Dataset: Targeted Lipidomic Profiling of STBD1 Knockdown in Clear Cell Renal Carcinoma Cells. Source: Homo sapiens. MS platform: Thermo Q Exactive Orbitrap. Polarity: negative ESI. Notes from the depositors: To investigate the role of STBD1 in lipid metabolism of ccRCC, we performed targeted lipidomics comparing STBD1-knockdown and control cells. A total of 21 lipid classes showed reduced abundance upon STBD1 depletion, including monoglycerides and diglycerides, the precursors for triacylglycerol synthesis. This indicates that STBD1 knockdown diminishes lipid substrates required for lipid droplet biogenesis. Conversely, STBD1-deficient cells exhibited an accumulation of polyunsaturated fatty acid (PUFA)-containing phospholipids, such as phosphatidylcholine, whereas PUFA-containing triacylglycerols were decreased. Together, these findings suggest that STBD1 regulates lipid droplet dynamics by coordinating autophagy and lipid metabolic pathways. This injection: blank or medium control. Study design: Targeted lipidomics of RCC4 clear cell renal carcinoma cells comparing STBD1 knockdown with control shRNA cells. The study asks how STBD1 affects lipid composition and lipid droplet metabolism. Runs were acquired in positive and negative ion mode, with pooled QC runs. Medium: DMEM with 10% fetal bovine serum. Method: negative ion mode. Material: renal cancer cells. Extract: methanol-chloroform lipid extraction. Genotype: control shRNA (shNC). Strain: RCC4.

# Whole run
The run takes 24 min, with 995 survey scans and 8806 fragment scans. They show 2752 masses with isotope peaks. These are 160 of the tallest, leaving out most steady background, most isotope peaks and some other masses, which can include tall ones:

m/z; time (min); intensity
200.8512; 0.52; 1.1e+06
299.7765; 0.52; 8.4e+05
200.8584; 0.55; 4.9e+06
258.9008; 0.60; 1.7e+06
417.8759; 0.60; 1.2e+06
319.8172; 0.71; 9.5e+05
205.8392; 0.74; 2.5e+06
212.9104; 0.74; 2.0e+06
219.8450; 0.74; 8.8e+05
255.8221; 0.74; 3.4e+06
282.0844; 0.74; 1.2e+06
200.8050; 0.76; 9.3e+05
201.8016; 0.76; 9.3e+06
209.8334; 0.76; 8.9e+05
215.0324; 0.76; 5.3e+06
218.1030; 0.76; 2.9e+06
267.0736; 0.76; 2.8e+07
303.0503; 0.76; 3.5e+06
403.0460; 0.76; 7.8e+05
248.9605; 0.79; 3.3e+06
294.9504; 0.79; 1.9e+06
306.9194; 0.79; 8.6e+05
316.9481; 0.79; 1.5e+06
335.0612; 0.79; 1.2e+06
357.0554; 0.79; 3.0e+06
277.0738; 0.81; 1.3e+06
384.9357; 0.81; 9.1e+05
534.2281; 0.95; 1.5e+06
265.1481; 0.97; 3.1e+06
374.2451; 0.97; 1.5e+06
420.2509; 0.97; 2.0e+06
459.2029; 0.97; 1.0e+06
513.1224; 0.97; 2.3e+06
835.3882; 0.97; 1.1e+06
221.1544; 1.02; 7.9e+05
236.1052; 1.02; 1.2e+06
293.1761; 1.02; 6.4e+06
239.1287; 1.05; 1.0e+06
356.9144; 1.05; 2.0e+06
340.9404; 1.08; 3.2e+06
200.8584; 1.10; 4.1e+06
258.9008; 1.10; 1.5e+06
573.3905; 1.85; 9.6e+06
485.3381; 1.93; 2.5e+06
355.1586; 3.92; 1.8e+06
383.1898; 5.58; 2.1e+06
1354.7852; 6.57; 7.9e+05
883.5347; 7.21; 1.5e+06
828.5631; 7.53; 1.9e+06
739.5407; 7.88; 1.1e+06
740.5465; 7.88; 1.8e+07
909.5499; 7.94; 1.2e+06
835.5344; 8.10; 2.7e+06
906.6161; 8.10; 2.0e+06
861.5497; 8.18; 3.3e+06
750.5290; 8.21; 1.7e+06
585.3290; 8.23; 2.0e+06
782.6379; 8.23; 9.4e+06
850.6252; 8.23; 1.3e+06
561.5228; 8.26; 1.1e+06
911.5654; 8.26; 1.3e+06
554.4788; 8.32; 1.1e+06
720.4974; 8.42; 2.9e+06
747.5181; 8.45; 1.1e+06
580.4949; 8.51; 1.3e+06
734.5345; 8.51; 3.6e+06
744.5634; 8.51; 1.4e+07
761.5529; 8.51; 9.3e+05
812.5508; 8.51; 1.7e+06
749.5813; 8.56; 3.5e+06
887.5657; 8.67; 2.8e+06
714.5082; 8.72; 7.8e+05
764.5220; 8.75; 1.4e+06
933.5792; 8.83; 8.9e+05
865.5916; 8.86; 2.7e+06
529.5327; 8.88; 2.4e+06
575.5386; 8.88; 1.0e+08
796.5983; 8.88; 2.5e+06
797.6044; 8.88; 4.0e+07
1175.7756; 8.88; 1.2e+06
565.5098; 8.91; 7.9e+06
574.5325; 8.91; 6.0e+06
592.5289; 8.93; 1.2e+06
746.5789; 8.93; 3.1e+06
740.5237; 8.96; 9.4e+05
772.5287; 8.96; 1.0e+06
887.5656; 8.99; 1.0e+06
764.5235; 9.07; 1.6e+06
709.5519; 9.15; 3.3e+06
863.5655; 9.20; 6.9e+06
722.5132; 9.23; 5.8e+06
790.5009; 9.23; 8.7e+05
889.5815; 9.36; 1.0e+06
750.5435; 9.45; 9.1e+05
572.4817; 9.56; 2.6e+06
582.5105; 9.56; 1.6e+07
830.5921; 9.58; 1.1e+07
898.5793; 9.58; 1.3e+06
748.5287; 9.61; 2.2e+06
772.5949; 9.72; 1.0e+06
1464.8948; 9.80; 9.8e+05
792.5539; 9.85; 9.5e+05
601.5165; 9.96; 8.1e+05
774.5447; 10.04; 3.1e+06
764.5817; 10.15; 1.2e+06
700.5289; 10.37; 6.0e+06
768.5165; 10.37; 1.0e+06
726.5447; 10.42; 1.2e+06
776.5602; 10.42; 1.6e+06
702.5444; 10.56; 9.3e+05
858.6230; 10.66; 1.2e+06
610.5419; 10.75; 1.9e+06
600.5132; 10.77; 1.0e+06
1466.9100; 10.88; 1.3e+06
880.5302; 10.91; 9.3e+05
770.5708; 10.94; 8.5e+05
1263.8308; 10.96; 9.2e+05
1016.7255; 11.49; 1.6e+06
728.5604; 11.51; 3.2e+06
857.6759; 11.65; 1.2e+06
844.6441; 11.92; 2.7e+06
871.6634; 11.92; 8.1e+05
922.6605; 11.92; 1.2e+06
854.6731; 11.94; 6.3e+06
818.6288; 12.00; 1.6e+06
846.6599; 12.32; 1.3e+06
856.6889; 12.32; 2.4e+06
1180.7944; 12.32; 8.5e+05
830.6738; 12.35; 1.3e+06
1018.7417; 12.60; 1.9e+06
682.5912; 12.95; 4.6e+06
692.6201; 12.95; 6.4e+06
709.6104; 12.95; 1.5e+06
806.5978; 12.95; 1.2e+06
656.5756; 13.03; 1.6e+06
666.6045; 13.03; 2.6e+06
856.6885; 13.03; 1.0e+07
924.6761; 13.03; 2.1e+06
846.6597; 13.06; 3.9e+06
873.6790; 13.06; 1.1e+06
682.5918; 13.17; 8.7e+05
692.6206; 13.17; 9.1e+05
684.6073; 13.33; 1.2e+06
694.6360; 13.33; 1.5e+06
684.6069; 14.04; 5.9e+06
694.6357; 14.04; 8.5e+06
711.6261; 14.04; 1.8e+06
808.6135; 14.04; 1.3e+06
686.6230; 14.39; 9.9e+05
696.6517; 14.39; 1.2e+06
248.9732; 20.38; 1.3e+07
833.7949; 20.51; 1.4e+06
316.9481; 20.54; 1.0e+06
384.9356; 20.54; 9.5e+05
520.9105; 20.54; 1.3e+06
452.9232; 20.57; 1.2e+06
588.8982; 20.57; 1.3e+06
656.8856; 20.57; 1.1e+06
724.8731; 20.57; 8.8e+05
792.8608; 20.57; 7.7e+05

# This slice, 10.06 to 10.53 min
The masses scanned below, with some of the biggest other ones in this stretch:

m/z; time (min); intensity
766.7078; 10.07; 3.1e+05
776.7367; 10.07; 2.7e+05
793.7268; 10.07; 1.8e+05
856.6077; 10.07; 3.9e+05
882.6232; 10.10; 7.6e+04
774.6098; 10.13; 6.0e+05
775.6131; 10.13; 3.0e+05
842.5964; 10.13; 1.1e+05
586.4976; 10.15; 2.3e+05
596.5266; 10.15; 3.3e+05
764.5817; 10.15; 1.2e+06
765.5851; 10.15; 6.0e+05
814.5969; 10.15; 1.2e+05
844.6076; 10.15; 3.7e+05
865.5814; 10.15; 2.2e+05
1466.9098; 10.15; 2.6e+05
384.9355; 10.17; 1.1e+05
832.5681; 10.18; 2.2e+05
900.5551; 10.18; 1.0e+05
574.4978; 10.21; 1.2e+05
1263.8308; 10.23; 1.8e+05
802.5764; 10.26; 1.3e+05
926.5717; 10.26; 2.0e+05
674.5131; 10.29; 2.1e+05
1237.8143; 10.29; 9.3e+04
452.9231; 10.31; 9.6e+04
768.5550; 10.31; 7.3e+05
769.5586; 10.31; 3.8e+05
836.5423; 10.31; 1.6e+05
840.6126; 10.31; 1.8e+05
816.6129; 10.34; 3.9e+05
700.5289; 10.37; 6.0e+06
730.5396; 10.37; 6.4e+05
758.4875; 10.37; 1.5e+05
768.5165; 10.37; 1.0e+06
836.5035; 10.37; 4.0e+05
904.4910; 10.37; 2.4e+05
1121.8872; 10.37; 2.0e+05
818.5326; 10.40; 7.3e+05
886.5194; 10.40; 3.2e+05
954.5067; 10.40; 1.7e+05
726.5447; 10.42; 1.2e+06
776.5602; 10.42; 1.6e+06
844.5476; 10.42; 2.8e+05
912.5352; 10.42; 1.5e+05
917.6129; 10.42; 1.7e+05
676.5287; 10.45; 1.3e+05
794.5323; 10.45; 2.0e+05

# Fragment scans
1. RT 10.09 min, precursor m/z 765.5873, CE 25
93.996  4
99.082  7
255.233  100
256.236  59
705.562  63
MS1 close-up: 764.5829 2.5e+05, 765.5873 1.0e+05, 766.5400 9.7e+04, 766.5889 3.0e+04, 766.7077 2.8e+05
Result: Ion formula probably C41H83NO9P-. The selected precursor is its M+1 isotope peak.

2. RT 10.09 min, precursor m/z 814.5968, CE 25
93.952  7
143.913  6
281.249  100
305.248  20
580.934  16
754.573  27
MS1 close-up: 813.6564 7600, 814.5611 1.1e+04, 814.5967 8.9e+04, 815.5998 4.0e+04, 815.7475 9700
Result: C45H85NO9P-; most likely C44H84NO7P as [M+HCOO]-. No structure assigned. (p = 0.97).
Peaks:
- 281.249: C18H33O2-
- 305.248: C20H33O2-

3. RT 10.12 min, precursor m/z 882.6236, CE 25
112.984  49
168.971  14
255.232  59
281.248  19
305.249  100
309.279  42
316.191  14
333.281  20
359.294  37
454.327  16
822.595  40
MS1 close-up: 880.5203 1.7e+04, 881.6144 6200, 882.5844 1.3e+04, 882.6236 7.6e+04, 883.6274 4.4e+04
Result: C49H89NO10P-; most likely C48H88NO8P as [M+HCOO]-. No structure assigned. (p = 0.98). Likely class: Glycerophospholipids.
Peaks:
- 255.232: C16H31O2-
- 281.248: C18H33O2-
- 305.249: C20H33O2-
- 309.279: C20H37O2-
- 359.294: C24H39O2-

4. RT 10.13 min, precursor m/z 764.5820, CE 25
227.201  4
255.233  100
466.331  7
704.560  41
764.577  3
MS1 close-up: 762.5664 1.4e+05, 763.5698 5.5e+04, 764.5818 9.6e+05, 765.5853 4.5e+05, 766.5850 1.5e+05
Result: C41H83NO9P-; most likely C40H82NO7P as [M+HCOO]-. No structure assigned. (p = 0.98). Likely class: Glycerophospholipids.
Peaks:
- 227.201: C14H27O2-
- 255.233: C16H31O2-
- 466.331: C23H49NO6P-
- 704.560: C39H79NO7P-
- 764.577: precursor

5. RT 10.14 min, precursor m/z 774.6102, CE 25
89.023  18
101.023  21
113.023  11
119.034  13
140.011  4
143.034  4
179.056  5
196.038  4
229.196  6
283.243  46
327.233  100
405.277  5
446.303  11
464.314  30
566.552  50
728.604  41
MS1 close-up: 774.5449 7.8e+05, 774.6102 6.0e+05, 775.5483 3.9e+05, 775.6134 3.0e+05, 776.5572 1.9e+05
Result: Composition C43H84NO10-; not identified further. (p = 0.97). Likely class: Sphingolipids.
Peaks:
- 143.034: C6H7O4-
- 179.056: C6H11O6-
- 229.196: C17H25-
- 283.243: C21H31-
- 327.233: C22H31O2-
- 566.552: C36H72NO3-
- 728.604: C42H82NO8-

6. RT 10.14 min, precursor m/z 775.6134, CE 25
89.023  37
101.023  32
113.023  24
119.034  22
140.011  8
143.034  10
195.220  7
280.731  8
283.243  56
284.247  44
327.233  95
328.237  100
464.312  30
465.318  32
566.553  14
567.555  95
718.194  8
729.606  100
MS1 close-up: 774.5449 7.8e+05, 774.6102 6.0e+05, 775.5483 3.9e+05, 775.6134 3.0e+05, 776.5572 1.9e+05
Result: Composition C43H84NO10-; not identified further. The selected precursor is its M+1 isotope peak. The spectrum may be mixed.

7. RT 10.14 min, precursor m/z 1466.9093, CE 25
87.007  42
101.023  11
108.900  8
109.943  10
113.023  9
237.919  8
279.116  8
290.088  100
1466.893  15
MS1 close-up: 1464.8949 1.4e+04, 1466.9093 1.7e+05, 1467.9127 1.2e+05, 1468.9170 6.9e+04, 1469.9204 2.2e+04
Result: Tentatively GM2 d20:1/22:0, CCCCCCCCCCCCCCCC=CC(O)C(COC1OC(CO)C(OC2OC(CO)C(OC3OC(CO)C(O)C(O)C3NC(C)=O)C(OC3(C(=O)O)CC(O)C(NC(C)=O)C(C(O)C(O)CO)O3)C2O)C(O)C1O)NC(=O)CCCCCCCCCCCCCCCCCCCCC or a related isomer (C73H133N3O26, [M-H]-). (p = 0.51).
Peaks:
- 290.088: C11H16NO8-
- 1466.893: precursor

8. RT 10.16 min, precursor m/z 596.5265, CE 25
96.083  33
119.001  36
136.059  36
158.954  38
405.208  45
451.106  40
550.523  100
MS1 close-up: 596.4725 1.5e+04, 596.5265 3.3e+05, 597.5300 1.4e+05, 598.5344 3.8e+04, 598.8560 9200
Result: Ion formula probably C36H70NO5-.

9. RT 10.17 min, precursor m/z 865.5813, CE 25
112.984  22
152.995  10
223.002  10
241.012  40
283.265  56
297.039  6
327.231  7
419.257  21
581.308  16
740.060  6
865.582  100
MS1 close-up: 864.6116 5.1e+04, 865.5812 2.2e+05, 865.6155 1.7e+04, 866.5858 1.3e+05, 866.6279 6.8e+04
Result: PI 18:0_18:0, C45H87O13P, [M-H]-; phosphatidylinositol by its class-specific fragments.
Peaks:
- 152.995: C3H6O5P-
- 223.002: C6H8O7P-
- 241.012: C6H10O8P-
- 283.265: C18H35O2-
- 297.039: C9H14O9P-
- 327.231: C15H36O5P-
- 419.257: C21H40O6P-
- 581.308: C27H50O11P-
- 865.582: precursor

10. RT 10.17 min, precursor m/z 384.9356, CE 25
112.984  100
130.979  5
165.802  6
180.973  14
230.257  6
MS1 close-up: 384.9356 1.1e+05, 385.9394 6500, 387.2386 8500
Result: Reads as inorganic or metal-containing ion. (p = 0.65)

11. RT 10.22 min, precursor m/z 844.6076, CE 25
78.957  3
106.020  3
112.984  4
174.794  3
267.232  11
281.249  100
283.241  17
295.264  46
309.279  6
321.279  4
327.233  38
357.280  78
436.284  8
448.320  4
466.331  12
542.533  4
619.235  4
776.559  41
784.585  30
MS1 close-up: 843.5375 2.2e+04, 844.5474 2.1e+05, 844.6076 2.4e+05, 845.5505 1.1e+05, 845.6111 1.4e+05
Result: PC 18:1_19:1, C45H86NO8P, [M+HCOO]-; phosphatidylcholine by its class-specific fragments.
Peaks:
- 267.232: C17H31O2-
- 281.249: C18H33O2-
- 295.264: C19H35O2-
- 309.279: C20H37O2-
- 321.279: C21H37O2-
- 327.233: C22H31O2-
- 357.280: C24H37O2-
- 436.284: C21H43NO6P-
- 448.320: C23H47NO5P-
- 466.331: C23H49NO6P-
- 776.559: C45H79NO7P-
- 784.585: C44H83NO8P-

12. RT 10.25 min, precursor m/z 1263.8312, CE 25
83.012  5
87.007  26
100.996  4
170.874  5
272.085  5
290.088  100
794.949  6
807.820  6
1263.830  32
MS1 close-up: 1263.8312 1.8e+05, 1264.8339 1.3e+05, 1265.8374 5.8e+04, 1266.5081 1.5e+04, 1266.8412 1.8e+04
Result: C65H119N2O21-; most likely C65H120N2O21 as [M-H]-. No structure assigned. (p = 0.89). Likely class: Sphingolipids.
Possible structures for C65H120N2O21 [M-H]- (probability):
- GM3 d18:1/24:0, CCCCCCCCCCCCCC=CC(O)C(COC1OC(CO)C(OC2OC(CO)C(O)C(OC3(C(=O)O)CC(O)C(NC(C)=O)C(C(O)C(O)CO)O3)C2O)C(O)C1O)NC(=O)CCCCCCCCCCCCCCCCCCCCCCC 28%
- GM3 d20:1/22:0, CCCCCCCCCCCCCCCC=CC(O)C(COC1OC(CO)C(OC2OC(CO)C(O)C(OC3(C(=O)O)CC(O)C(NC(C)=O)C(C(O)C(O)CO)O3)C2O)C(O)C1O)NC(=O)CCCCCCCCCCCCCCCCCCCCC 10%
- not listed 62%
Peaks:
- 290.088: C11H16NO8-
- 1263.830: precursor

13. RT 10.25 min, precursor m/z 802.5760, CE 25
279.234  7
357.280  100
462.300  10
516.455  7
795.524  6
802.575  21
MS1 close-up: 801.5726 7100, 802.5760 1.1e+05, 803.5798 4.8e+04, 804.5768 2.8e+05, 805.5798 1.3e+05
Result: [M-H]- of PE O-42:7, C47H82NO7P. (p = 0.96).
Peaks:
- 357.280: C24H37O2-
- 462.300: C23H45NO6P-
- 516.455: C30H63NO3P-
- 802.575: precursor

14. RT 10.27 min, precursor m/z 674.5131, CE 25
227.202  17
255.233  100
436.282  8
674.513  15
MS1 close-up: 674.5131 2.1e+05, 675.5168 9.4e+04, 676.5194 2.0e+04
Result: Composition C37H73NO7P-; not identified further. (p = 0.95). Likely class: Glycerophospholipids.
Peaks:
- 227.202: C14H27O2-
- 255.233: C16H31O2-
- 436.282: C21H43NO6P-
- 674.513: precursor

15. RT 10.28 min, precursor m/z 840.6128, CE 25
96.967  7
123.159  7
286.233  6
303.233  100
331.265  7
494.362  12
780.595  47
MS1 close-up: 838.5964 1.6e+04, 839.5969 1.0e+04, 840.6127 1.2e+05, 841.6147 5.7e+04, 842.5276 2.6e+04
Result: C47H87NO9P-; most likely C46H86NO7P as [M+HCOO]-. No structure assigned. (p = 0.98). Likely class: Glycerophospholipids.
Peaks:
- 303.233: C20H31O2-
- 331.265: C22H35O2-
- 494.362: C25H53NO6P-

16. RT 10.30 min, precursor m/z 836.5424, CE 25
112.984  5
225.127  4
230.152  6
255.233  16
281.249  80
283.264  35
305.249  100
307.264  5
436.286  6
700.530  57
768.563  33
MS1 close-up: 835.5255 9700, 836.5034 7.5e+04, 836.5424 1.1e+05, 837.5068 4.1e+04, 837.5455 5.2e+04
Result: Likely the lipid PE 38:3 (C43H80NO8P, [M-H+HCOONa]-). This ion alone may not settle the call. (p = 0.76).
Peaks:
- 230.152: C13H21NNaO-
- 255.233: C16H31O2-
- 281.249: C18H33O2-
- 283.264: C18H35O2-
- 305.249: C20H33O2-
- 307.264: C20H35O2-
- 436.286: C28H38NO3-
- 700.530: C39H75NO7P-

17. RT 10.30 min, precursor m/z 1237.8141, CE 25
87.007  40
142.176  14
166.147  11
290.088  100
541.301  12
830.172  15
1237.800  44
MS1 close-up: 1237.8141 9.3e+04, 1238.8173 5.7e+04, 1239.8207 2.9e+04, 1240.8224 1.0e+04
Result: Tentatively GM3 d18:0/22:0, CCCCCCCCCCCCCCCCCCCCCC(=O)NC(COC1OC(CO)C(OC2OC(CO)C(O)C(OC3(C(=O)O)CC(O)C(NC(C)=O)C(C(O)C(O)CO)O3)C2O)C(O)C1O)C(O)CCCCCCCCCCCCCCC or a related isomer (C63H118N2O21, [M-H]-). This scan alone may not settle the call. (p = 0.50).
Possible structures for C63H118N2O21 [M-H]- (probability):
- GM3 d18:0/22:0, CCCCCCCCCCCCCCCCCCCCCC(=O)NC(COC1OC(CO)C(OC2OC(CO)C(O)C(OC3(C(=O)O)CC(O)C(NC(C)=O)C(C(O)C(O)CO)O3)C2O)C(O)C1O)C(O)CCCCCCCCCCCCCCC 24%
- GM3 d20:0/20:0, CCCCCCCCCCCCCCCCCCCC(=O)NC(COC1OC(CO)C(OC2OC(CO)C(O)C(OC3(C(=O)O)CC(O)C(NC(C)=O)C(C(O)C(O)CO)O3)C2O)C(O)C1O)C(O)CCCCCCCCCCCCCCCCC 15%
- not listed 61%
Peaks:
- 290.088: C11H16NO8-

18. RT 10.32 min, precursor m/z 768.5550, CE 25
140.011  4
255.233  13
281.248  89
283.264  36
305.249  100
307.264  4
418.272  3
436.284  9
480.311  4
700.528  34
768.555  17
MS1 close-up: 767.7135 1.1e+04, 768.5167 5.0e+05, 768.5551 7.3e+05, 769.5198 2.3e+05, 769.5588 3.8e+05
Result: Comes out with scan 16, and together they fit one molecule, C43H80NO8P, as [M-H+HCOONa]- there and [M-H]- here. phosphatidylethanolamine; PE 18:0_20:3; C43H80NO8P; [M-H]-. Double-bond positions are not determined.
Peaks:
- 255.233: C16H31O2-
- 281.248: C18H33O2-
- 283.264: C18H35O2-
- 305.249: C20H33O2-
- 307.264: C20H35O2-
- 436.284: C21H43NO6P-
- 700.528: C39H75NO7P-
- 768.555: precursor

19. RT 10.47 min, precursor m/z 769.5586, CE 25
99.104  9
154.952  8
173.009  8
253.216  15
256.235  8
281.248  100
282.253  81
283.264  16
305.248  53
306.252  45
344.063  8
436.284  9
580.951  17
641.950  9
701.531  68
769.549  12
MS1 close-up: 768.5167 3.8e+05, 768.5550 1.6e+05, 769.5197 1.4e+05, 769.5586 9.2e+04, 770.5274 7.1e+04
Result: Composition C43H79NO8P-; not identified further. The selected precursor is its M+1 isotope peak. The spectrum may be mixed.

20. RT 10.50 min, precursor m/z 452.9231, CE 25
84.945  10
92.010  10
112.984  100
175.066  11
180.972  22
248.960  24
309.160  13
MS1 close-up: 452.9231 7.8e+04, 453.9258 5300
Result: Reads as inorganic or metal-containing ion. (p = 0.80)

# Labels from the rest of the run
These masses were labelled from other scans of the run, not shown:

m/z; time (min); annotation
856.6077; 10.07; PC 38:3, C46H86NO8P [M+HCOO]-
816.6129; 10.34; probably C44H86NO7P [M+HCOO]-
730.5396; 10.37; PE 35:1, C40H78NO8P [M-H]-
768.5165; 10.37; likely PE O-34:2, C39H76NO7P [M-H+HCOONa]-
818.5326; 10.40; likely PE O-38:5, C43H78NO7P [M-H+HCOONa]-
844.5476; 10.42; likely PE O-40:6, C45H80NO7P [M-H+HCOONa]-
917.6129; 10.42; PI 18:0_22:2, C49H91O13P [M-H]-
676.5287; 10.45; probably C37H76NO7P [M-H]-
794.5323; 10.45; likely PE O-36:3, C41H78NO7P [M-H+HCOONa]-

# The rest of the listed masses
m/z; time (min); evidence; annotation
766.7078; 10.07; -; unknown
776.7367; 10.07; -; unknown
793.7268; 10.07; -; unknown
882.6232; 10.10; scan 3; probably C48H88NO8P [M+HCOO]-
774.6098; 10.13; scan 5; C43H84NO10-, which with 842.5964 fits [M+HCOO]- of C42H83NO8
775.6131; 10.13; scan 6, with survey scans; probably an isotope peak of 774.6098
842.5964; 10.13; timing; probably [M+HCOO+HCOONa]- of the molecule that gives 774.6098 (C42H83NO8)
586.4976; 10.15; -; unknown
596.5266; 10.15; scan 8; tentatively C36H70NO5-
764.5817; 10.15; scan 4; probably C40H82NO7P [M+HCOO]-
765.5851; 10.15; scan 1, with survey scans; probably an isotope peak of 764.5817
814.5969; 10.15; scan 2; probably C44H84NO7P [M+HCOO]-
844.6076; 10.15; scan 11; PC 18:1_19:1, C45H86NO8P [M+HCOO]-
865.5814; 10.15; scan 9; PI 18:0_18:0, C45H87O13P [M-H]-
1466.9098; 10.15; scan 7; tentatively GM2 d20:1/22:0 or an isomer, C73H133N3O26 [M-H]-
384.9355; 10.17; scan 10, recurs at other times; probably an inorganic or metal-containing ion (perhaps background, or a peak's tail)
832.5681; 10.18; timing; probably [M+HCOO+HCOONa]- of the molecule that gives 764.5817 (C40H82NO7P)
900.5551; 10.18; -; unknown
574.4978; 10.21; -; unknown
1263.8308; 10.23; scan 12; probably C65H120N2O21 [M-H]-
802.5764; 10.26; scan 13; PE O-42:7, C47H82NO7P [M-H]-
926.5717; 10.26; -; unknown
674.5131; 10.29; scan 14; C37H73NO7P-
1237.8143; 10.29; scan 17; tentatively GM3 d18:0/22:0 or an isomer, C63H118N2O21 [M-H]-
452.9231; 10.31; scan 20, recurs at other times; probably an inorganic or metal-containing ion (perhaps background, or a peak's tail)
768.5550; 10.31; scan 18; PE 18:0_20:3, C43H80NO8P [M-H]-
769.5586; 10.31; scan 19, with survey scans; probably an isotope peak of 768.5550
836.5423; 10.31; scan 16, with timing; probably [M-H+HCOONa]- of the molecule that gives 768.5550 (PE 18:0_20:3)
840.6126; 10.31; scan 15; probably C46H86NO7P [M+HCOO]-
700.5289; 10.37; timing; probably [M-H]- of the molecule that gives 768.5165 (likely PE O-34:2)
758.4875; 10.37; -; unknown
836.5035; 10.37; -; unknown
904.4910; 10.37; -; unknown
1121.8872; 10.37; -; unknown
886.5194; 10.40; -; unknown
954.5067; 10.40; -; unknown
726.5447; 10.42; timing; probably [M-H]- of the molecule that gives 794.5323 (likely PE O-36:3)
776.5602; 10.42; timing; probably [M-H]- of the molecule that gives 844.5476 (likely PE O-40:6)
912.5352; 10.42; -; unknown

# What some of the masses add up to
- At 10.13 min, 2 masses probably come from one molecule, C42H83NO8: 774.6098 [M+HCOO]- and 842.5964 [M+HCOO+HCOONa]-.
- At 10.15 min, 2 masses probably come from one molecule, C40H82NO7P: 764.5817 [M+HCOO]- and 832.5681 [M+HCOO+HCOONa]-.
- At 10.31 min, 2 masses probably come from one molecule, PE 18:0_20:3 (C43H80NO8P): 768.5550 [M-H]- and 836.5423 [M-H+HCOONa]-.
- At 10.37 min, 2 masses probably come from one molecule, likely PE O-34:2 (C39H76NO7P): 768.5165 [M-H+HCOONa]- and 700.5289 [M-H]-.
- At 10.42 min, 2 masses probably come from one molecule, likely PE O-40:6 (C45H80NO7P): 844.5476 [M-H+HCOONa]- and 776.5602 [M-H]-.
- At 10.45 min, 2 masses probably come from one molecule, likely PE O-36:3 (C41H78NO7P): 794.5323 [M-H+HCOONa]- and 726.5447 [M-H]-.